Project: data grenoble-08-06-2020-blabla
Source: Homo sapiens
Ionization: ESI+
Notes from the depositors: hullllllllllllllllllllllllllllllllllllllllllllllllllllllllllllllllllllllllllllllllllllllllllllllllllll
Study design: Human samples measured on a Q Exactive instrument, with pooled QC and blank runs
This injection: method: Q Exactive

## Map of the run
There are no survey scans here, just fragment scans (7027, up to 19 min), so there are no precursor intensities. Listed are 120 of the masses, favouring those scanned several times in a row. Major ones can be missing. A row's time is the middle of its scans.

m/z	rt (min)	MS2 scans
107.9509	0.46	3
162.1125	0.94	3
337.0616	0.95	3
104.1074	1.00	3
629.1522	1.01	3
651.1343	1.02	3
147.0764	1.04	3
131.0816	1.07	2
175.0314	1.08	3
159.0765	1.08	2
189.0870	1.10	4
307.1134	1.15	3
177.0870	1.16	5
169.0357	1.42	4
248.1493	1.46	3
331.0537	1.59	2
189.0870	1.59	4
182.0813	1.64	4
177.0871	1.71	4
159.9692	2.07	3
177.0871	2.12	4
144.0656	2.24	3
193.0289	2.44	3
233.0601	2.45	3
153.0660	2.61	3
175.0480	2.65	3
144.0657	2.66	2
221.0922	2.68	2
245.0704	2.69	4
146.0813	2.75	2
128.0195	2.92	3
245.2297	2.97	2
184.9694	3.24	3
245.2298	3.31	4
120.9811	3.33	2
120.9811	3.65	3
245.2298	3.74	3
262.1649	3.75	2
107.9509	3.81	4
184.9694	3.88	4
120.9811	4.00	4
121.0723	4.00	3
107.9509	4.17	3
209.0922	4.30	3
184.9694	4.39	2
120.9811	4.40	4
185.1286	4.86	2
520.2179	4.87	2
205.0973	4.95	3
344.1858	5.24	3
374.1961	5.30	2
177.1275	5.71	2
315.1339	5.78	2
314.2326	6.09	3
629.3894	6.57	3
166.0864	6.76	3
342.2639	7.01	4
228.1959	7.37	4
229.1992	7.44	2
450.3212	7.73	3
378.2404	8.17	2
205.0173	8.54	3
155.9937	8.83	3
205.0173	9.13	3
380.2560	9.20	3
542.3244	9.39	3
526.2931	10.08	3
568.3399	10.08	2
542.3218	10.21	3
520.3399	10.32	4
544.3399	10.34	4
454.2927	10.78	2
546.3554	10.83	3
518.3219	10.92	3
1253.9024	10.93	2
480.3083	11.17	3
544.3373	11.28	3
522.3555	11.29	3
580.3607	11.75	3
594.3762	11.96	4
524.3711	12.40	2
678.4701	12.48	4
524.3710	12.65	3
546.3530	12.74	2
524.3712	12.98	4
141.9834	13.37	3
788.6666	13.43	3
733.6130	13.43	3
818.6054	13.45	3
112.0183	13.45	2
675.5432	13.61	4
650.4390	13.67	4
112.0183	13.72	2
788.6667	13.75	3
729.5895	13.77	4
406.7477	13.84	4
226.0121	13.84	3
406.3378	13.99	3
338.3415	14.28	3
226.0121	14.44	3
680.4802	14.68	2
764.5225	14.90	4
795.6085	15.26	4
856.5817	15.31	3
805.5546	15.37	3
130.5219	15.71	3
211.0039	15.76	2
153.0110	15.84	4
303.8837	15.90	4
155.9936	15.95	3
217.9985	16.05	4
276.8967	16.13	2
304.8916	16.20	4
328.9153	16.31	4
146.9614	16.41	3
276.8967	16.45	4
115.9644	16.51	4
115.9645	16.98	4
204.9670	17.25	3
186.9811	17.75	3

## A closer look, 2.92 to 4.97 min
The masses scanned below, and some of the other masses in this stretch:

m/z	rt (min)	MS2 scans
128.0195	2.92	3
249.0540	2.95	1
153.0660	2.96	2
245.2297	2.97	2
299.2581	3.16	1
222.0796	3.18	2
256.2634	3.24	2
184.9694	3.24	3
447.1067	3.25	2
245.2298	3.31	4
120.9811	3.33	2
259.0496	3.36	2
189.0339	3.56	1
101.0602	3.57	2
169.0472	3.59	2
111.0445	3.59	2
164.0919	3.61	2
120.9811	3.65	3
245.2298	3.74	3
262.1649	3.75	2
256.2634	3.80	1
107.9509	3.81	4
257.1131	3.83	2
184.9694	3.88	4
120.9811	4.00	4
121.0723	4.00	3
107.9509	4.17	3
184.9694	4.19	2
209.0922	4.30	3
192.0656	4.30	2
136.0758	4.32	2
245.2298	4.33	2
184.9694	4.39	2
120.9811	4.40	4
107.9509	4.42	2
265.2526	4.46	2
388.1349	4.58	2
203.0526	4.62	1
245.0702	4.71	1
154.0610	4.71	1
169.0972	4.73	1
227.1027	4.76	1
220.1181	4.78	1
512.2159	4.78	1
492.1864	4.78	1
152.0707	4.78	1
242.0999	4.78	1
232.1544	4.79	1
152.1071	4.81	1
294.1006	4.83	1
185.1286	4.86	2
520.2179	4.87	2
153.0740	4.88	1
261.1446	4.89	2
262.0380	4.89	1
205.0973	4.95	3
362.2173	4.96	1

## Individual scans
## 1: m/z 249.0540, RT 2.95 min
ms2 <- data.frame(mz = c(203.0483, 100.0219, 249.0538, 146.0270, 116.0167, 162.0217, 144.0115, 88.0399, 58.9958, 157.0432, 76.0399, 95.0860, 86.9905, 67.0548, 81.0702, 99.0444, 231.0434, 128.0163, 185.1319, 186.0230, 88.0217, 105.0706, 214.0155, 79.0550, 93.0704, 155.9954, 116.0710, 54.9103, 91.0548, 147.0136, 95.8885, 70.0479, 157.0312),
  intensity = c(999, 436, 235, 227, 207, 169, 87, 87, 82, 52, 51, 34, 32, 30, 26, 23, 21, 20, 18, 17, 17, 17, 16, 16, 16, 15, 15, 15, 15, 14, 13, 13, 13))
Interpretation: C8H13N2O5S+; most likely C8H12N2O5S as [M+H]+. No structure assigned. Estimated probability 0.98. Class: Carboxylic acids and derivatives.
Ranked candidates for C8H12N2O5S [M+H]+:
  CC1(C(=O)O)NC(C(=O)NCC(=O)O)CS1 (in silico): 0.17
  O=C(O)CNC(=O)C1CSCC(C(=O)O)N1 (in silico): 0.03
  none of these: 0.80
Peak formulas, by exact mass:
  249.0538 precursor
  203.0483 C7H11N2O3S+ loss of CH2O2
  162.0217 C5H8NO3S+ loss of C3H5NO2
  157.0432 C6H9N2OS+ loss of C2H4O4
  146.0270 C5H8NO2S+
  144.0115 C5H6NO2S+
  116.0167 C4H6NOS+
  100.0219 C4H6NS+
  88.0399 C3H6NO2+
  76.0399 C2H6NO2+
  58.9958 C2H3S+

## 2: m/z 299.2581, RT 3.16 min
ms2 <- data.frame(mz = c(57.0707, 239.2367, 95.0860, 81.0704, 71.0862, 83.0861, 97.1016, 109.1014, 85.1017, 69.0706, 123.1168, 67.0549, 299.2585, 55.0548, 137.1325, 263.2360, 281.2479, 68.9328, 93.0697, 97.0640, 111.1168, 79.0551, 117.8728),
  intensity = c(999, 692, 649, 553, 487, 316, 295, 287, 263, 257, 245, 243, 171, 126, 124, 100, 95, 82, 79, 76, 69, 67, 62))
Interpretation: The ion is C18H35O3+. Estimated probability 1.00.
Peak formulas, by exact mass:
  299.2585 precursor
  281.2479 C18H33O2+ loss of H2O
  137.1325 C10H17+
  123.1168 C9H15+
  111.1168 C8H15+
  109.1014 C8H13+
  97.1016 C7H13+
  95.0860 C7H11+
  93.0697 C7H9+
  85.1017 C6H13+
  83.0861 C6H11+
  81.0704 C6H9+
  79.0551 C6H7+
  71.0862 C5H11+
  69.0706 C5H9+
  67.0549 C5H7+
  57.0707 C4H9+
  55.0548 C4H7+

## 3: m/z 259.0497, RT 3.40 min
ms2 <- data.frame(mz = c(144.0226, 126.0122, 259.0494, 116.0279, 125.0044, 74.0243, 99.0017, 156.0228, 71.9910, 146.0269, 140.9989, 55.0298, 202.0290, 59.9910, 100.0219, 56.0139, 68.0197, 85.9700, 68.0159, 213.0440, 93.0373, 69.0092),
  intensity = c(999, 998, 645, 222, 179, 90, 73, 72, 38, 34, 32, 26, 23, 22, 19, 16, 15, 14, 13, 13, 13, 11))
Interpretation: C8H11N4O4S+; most likely C8H10N4O4S as [M+H]+. No structure assigned. Estimated probability 0.95.
Ranked candidates for C8H10N4O4S [M+H]+:
  CON=C(C(=O)NCC(=O)O)c1csc(N)n1 (in silico): 0.20
  Nc1nc(C(C=O)=NOCC(N)C(=O)O)cs1: 0.04
  none of these: 0.76
Peak formulas, by exact mass:
  259.0494 precursor
  156.0228 C5H6N3OS+
  144.0226 C4H6N3OS+
  126.0122 C4H4N3S+
  125.0044 C4H3N3S+•
  116.0279 C3H6N3S+
  99.0017 C3H3N2S+
  74.0243 C2H4NO2+

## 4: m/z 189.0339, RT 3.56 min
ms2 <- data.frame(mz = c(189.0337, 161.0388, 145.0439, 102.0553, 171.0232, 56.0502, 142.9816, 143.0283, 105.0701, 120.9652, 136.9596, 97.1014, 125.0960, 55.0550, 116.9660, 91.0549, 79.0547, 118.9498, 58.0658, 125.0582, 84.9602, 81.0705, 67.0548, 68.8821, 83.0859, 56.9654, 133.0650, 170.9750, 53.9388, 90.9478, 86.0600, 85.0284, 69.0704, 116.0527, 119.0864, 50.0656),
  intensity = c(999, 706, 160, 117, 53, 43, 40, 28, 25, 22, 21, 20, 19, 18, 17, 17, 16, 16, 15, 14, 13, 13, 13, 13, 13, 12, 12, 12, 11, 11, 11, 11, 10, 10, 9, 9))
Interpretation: Mass differences fit CO to 161.0388, CO2 to 145.0439. Small ions: 102.0553 C4H8NO2+, 56.0502 C3H6N+. No confident formula. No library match.

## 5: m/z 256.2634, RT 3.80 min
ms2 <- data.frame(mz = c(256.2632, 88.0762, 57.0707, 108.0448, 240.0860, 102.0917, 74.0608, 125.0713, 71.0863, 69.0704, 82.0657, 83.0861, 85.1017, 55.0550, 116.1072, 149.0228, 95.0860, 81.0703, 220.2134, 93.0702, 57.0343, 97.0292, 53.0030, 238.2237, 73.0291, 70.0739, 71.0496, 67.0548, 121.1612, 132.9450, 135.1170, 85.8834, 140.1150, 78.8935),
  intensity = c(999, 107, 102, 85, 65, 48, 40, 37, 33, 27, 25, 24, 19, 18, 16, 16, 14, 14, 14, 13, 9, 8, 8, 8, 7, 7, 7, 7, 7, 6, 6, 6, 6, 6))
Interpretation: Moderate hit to Palmitamide, CCCCCCCCCCCCCCCC(N)=O; C16H33NO as [M+H]+. The formula is firmer than the structure. In shorthand, FA 16:0 amide. Chain isomers are possible. (Lipids and lipid-like molecules > Fatty Acyls).
Peak formulas, by exact mass:
  256.2632 precursor
  116.1072 C6H14NO+
  102.0917 C5H12NO+
  95.0860 C7H11+
  88.0762 C4H10NO+
  85.1017 C6H13+
  83.0861 C6H11+
  81.0703 C6H9+
  74.0608 C3H8NO+
  71.0863 C5H11+
  71.0496 C4H7O+
  69.0704 C5H9+
  67.0548 C5H7+
  57.0707 C4H9+
  55.0550 C4H7+

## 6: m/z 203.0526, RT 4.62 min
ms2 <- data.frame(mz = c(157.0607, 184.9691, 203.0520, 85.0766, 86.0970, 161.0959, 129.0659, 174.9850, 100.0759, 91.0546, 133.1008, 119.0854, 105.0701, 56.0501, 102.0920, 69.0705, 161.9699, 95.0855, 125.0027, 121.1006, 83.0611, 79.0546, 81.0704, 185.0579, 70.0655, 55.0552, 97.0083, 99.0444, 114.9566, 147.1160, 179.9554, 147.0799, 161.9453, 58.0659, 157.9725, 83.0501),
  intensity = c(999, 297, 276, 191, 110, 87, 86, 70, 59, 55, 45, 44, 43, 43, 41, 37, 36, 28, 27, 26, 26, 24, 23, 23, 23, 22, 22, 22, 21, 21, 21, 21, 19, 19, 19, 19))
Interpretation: Small ions: 129.0659 C5H9N2O2+, 91.0546 C7H7+. No confident formula. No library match.

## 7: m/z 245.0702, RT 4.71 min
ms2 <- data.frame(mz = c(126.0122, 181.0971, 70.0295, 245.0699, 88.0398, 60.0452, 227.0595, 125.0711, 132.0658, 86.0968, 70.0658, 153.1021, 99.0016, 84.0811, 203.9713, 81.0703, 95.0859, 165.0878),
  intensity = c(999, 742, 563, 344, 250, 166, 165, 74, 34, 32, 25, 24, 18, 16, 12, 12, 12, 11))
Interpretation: C8H13N4O3S+; most likely C8H12N4O3S as [M+H]+. No structure assigned. Estimated probability 0.94.
Ranked candidates for C8H12N4O3S [M+H]+:
  CON=C(C(=O)NCCO)c1csc(N)n1: 0.18
  none of these: 0.82
Peak formulas, by exact mass:
  245.0699 precursor
  126.0122 C4H4N3S+
  125.0711 C6H9N2O+
  88.0398 C3H6NO2+
  70.0295 C3H4NO+
  60.0452 C2H6NO+

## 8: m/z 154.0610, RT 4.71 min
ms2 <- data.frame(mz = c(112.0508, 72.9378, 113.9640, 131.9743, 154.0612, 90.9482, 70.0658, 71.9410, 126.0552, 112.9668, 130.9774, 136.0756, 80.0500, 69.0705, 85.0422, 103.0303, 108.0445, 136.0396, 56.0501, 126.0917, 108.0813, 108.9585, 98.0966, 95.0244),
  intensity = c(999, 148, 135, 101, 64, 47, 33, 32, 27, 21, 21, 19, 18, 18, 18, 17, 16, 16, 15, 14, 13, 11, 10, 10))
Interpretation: C6H8N3O2+; most likely C6H7N3O2 as [M+H]+. No structure assigned. Estimated probability 0.93.
Ranked candidates for C6H7N3O2 [M+H]+:
  N-(2-oxo-1H-pyrimidin-6-yl)acetamide, CC(=O)Nc1ccnc(=O)[nH]1: 0.50
  none of these: 0.50
Peak formulas, by exact mass:
  154.0612 precursor
  112.0508 C4H6N3O+ loss of C2H2O

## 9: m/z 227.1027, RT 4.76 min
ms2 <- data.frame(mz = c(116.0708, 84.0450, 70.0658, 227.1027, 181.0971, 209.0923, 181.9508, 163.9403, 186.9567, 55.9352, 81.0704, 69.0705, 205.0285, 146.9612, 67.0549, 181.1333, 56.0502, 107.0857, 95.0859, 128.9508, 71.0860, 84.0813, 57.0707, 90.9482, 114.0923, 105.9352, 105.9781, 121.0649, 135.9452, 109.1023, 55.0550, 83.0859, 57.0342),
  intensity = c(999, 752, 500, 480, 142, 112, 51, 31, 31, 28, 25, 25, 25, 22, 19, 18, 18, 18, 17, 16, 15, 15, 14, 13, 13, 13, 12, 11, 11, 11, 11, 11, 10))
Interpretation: [M+H]+ of PyroGlu-Pro (C10H14N2O4); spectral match. C1(C(=O)N2CCCC2C(=O)O)CCC(=O)N1. Compound class: Organic acids and derivatives > Carboxylic acids and derivatives.
Peak formulas, by exact mass:
  227.1027 precursor
  209.0923 C10H13N2O3+ loss of H2O
  181.0971 C9H13N2O2+ loss of CH2O2
  116.0708 C5H10NO2+
  84.0813 C5H10N+
  84.0450 C4H6NO+
  70.0658 C4H8N+ pyrrolinium (proline/pyrrolidine immonium)
  56.0502 C3H6N+

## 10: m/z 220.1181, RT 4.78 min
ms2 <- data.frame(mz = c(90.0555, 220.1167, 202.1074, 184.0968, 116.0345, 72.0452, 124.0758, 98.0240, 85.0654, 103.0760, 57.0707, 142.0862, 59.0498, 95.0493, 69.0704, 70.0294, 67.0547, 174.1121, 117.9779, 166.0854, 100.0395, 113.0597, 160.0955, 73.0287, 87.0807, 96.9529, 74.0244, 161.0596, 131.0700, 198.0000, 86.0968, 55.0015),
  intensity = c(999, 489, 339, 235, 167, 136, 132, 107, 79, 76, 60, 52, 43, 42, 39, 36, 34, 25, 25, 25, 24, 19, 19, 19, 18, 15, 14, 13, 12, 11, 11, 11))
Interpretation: C9H17NO5, seen as [M+H]+. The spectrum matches pantothenic acid, CC(C)(CO)C(O)C(=O)NCCC(=O)O (MSI level 2). (Organic oxygen compounds / Organooxygen compounds).
Peak formulas, by exact mass:
  220.1167 precursor
  202.1074 C9H16NO4+ loss of H2O
  184.0968 C9H14NO3+ loss of 2 H2O
  142.0862 C7H12NO2+ loss of C2H6O3
  131.0700 C6H11O3+ loss of C3H7NO2
  124.0758 C7H10NO+
  116.0345 C4H6NO3+
  113.0597 C6H9O2+
  103.0760 C5H11O2+
  100.0395 C4H6NO2+
  98.0240 C4H4NO2+
  95.0493 C6H7O+
  90.0555 C3H8NO2+
  87.0807 C5H11O+
  86.0968 C5H12N+
  85.0654 C5H9O+
  73.0287 C3H5O2+
  72.0452 C3H6NO+
  70.0294 C3H4NO+
  69.0704 C5H9+
  67.0547 C5H7+
  59.0498 C3H7O+
  57.0707 C4H9+

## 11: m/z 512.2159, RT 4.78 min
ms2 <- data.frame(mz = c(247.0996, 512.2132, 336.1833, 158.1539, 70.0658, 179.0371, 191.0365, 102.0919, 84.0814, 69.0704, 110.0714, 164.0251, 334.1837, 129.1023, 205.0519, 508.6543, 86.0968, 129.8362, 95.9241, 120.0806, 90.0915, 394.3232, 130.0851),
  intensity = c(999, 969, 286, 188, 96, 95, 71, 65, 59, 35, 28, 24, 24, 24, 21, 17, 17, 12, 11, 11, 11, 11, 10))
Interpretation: Small ions: 102.0919 C5H12NO+, 84.0814 C5H10N+, 70.0658 C4H8N+. No confident formula. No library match.

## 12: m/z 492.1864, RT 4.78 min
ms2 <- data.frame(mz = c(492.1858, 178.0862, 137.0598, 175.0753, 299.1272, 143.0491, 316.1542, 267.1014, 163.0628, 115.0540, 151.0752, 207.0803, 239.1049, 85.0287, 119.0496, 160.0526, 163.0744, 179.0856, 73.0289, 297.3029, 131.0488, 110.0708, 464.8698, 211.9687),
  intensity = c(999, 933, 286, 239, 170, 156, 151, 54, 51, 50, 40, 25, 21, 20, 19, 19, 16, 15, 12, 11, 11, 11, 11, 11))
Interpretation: C24H30NO10+; most likely C24H29NO10 as [M+H]+. No structure assigned. Estimated probability 0.99. Class: Isoquinolines and derivatives.
Peak formulas, by exact mass:
  492.1858 precursor
  178.0862 C10H12NO2+
  175.0753 C11H11O2+
  151.0752 C9H11O2+
  143.0491 C10H7O+
  137.0598 C8H9O2+
  115.0540 C9H7+

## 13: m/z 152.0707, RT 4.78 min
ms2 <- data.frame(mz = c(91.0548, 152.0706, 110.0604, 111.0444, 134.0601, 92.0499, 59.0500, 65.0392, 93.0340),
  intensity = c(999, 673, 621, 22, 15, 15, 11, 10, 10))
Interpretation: The ion is C8H10NO2+. Possibly formed in the source. Estimated probability 1.00.
Peak formulas, by exact mass:
  152.0706 precursor
  110.0604 C6H8NO+ loss of C2H2O
  91.0548 C7H7+ loss of CH3NO2

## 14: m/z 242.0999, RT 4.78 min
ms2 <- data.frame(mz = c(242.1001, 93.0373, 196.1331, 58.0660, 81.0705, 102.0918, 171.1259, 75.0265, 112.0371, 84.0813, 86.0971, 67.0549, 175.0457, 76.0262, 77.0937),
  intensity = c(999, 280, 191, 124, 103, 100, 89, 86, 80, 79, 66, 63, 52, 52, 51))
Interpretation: Comes out with scan 10, and the two masses fit one molecule, C9H17NO5, as [M+H]+ there and [M+Na]+ here. The ion is then C9H17NNaO5+.
Peak formulas, by exact mass:
  242.1001 precursor
  112.0371 C3H7NNaO2+
  102.0918 C5H12NO+
  86.0971 C5H12N+
  84.0813 C5H10N+
  81.0705 C6H9+
  67.0549 C5H7+
  58.0660 C3H8N+

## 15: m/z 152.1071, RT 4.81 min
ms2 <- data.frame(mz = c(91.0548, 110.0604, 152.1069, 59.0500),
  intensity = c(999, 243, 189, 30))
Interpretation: C9H14NO+; most likely C9H13NO as [M+H]+. No structure assigned. Estimated probability 0.84.
Peak formulas, by exact mass:
  152.1069 precursor
  110.0604 C6H8NO+ loss of C3H6
  91.0548 C7H7+ loss of C2H7NO

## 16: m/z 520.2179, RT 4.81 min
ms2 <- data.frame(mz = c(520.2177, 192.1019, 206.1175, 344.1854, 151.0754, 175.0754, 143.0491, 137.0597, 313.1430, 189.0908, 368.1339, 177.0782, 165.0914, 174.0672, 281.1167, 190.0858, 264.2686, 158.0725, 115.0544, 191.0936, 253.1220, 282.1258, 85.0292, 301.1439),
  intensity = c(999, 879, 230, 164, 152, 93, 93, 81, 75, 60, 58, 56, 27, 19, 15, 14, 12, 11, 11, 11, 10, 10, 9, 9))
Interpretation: C26H34NO10+; most likely C26H33NO10 as [M+H]+. No structure assigned. Estimated probability 1.00. Class: Isoquinolines and derivatives.
Peak formulas, by exact mass:
  520.2177 precursor
  344.1854 C17H28O7+•
  206.1175 C12H16NO2+
  192.1019 C11H14NO2+
  189.0908 C12H13O2+
  175.0754 C11H11O2+
  151.0754 C9H11O2+
  143.0491 C10H7O+
  137.0597 C8H9O2+

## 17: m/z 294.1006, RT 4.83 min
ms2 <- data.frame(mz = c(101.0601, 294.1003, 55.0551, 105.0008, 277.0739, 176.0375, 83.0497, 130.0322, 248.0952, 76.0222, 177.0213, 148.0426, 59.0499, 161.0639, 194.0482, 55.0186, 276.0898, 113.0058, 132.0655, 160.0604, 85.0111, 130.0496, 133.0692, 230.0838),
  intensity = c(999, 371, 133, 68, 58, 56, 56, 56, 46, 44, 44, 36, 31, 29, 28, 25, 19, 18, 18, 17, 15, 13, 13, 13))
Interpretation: The ion is C11H20NO6S+. Estimated probability 0.98. Class: Carboxylic acids and derivatives.
Peak formulas, by exact mass:
  294.1003 precursor
  248.0952 C10H18NO4S+ loss of CH2O2
  177.0213 C6H9O4S+
  176.0375 C6H10NO3S+
  130.0322 C5H8NOS+
  105.0008 C3H5O2S+
  101.0601 C5H9O2+
  83.0497 C5H7O+
  76.0222 C2H6NS+
  55.0551 C4H7+

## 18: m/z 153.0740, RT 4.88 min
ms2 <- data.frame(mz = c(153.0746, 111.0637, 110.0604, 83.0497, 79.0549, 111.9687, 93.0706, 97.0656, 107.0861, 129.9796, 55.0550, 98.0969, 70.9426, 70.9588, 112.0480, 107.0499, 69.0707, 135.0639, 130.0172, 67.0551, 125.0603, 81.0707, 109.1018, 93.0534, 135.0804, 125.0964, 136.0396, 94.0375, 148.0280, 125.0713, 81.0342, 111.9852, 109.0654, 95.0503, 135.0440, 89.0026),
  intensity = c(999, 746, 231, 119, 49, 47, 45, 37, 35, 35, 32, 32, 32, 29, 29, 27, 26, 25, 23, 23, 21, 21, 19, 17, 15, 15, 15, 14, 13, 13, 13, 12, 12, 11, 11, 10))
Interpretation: The ion is C8H10NO2+. The selected precursor is its M+1 isotope peak.

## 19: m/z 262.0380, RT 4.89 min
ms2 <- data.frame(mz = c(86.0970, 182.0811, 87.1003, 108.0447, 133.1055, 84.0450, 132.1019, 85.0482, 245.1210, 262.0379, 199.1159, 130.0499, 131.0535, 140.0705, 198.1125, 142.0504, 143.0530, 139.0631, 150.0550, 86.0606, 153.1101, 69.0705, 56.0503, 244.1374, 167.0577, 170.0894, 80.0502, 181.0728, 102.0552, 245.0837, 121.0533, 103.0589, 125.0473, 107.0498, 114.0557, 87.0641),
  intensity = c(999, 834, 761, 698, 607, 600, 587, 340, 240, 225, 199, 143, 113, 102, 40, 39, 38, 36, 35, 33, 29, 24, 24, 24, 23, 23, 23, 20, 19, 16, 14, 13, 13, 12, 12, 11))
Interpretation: C9H12NO6S+; most likely C9H11NO6S as [M+H]+. No structure assigned.

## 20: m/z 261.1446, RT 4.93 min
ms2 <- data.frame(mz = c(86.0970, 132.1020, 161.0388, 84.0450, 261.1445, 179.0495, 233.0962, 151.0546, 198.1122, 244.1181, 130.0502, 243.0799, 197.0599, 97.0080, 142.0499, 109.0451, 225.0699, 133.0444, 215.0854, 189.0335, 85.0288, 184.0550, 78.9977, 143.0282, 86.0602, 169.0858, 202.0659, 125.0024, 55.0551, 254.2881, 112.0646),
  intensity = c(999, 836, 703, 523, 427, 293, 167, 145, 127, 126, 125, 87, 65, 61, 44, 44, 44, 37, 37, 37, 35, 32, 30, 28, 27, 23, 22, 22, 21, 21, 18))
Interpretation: [M+H]+ of C11H20N2O5; a weak lead is gamma-Glutamylleucine, CC(C)CC(NC(=O)CCC(N)C(=O)O)C(=O)O or something close to it. Estimated probability 0.58. Class: Carboxylic acids and derivatives.
Ranked candidates for C11H20N2O5 [M+H]+:
  gamma-Glutamylleucine, CC(C)CC(NC(=O)CCC(N)C(=O)O)C(=O)O: 0.47
  gamma-Glu-Ile, CCC(C)C(NC(=O)CCC(N)C(=O)O)C(=O)O: 0.20
  2-[[(4S)-4-amino-4-carboxybutanoyl]amino]hexanoic acid, CCCCC(NC(=O)CCC(N)C(=O)O)C(=O)O: 0.05
  Glu-Leu, CC(C)CC(NC(=O)C(N)CCC(=O)O)C(=O)O: 0.05
  none of these: 0.23
Peak formulas, by exact mass:
  261.1445 precursor
  244.1181 C11H18NO5+ loss of NH3
  142.0499 C6H8NO3+
  132.1020 C6H14NO2+
  130.0502 C5H8NO3+
  86.0970 C5H12N+
  84.0450 C4H6NO+

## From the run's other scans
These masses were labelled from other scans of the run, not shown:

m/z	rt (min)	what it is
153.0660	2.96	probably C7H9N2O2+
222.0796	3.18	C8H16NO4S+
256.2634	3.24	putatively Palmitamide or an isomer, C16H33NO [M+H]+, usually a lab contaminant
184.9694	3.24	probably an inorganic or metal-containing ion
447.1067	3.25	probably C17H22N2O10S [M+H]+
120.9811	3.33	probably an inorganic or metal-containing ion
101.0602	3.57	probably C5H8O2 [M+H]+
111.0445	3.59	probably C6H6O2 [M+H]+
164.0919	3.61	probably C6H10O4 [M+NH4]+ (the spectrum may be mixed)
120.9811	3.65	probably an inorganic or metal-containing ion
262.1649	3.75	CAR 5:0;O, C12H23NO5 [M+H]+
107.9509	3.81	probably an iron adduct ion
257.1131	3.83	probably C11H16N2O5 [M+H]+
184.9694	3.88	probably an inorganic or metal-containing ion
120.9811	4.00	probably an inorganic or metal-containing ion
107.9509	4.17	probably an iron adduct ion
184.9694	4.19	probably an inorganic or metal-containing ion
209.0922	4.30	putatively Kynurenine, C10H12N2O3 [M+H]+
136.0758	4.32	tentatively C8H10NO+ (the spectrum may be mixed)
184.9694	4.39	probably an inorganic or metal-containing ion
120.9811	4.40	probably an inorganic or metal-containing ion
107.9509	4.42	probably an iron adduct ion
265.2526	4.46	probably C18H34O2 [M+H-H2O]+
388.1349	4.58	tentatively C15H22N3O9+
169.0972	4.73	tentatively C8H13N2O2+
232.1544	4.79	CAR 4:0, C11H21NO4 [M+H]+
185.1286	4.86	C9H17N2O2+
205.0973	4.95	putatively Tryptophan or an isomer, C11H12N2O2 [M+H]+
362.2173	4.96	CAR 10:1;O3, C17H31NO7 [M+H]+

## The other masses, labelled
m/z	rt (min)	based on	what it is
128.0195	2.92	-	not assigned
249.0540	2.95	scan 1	probably C8H12N2O5S [M+H]+
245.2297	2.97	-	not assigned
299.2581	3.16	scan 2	C18H35O3+
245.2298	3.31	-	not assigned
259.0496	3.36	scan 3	probably C8H10N4O4S [M+H]+
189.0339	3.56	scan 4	not assigned
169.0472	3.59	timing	probably [M+Na]+ of the molecule that gives 164.0919 (C6H10O4)
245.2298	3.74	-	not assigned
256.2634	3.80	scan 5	tentatively Palmitamide or an isomer, C16H33NO [M+H]+, usually a lab contaminant
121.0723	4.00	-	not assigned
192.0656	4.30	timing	probably [M+H-NH3]+ of the molecule that gives 209.0922 (putatively Kynurenine)
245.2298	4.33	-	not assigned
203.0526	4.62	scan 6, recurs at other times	not assigned (perhaps background, or a peak's tail)
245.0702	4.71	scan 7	probably C8H12N4O3S [M+H]+
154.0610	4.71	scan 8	probably C6H7N3O2 [M+H]+
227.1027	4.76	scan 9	putatively PyroGlu-Pro, C10H14N2O4 [M+H]+
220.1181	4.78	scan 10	putatively pantothenic acid, C9H17NO5 [M+H]+
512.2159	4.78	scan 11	not assigned
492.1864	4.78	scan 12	probably C24H29NO10 [M+H]+
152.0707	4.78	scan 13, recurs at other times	C8H10NO2+ (perhaps background, or a peak's tail)
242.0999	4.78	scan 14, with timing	probably [M+Na]+ of the molecule that gives 220.1181 (putatively pantothenic acid)
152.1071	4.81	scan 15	probably C9H13NO [M+H]+
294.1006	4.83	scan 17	C11H20NO6S+
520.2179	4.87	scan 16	probably C26H33NO10 [M+H]+
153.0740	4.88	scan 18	perhaps an isotope peak of C8H10NO2+
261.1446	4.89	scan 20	tentatively gamma-Glutamylleucine or an isomer, C11H20N2O5 [M+H]+
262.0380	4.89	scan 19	probably C9H11NO6S [M+H]+

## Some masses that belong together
- At 3.61 min, 2 masses probably come from one molecule, C6H10O4: 164.0919 [M+NH4]+ and 169.0472 [M+Na]+.
- At 4.30 min, 2 masses probably come from one molecule, putatively Kynurenine (C10H12N2O3): 209.0922 [M+H]+ and 192.0656 [M+H-NH3]+.
- At 4.78 min, 2 masses probably come from one molecule, putatively pantothenic acid (C9H17NO5): 220.1181 [M+H]+ and 242.0999 [M+Na]+.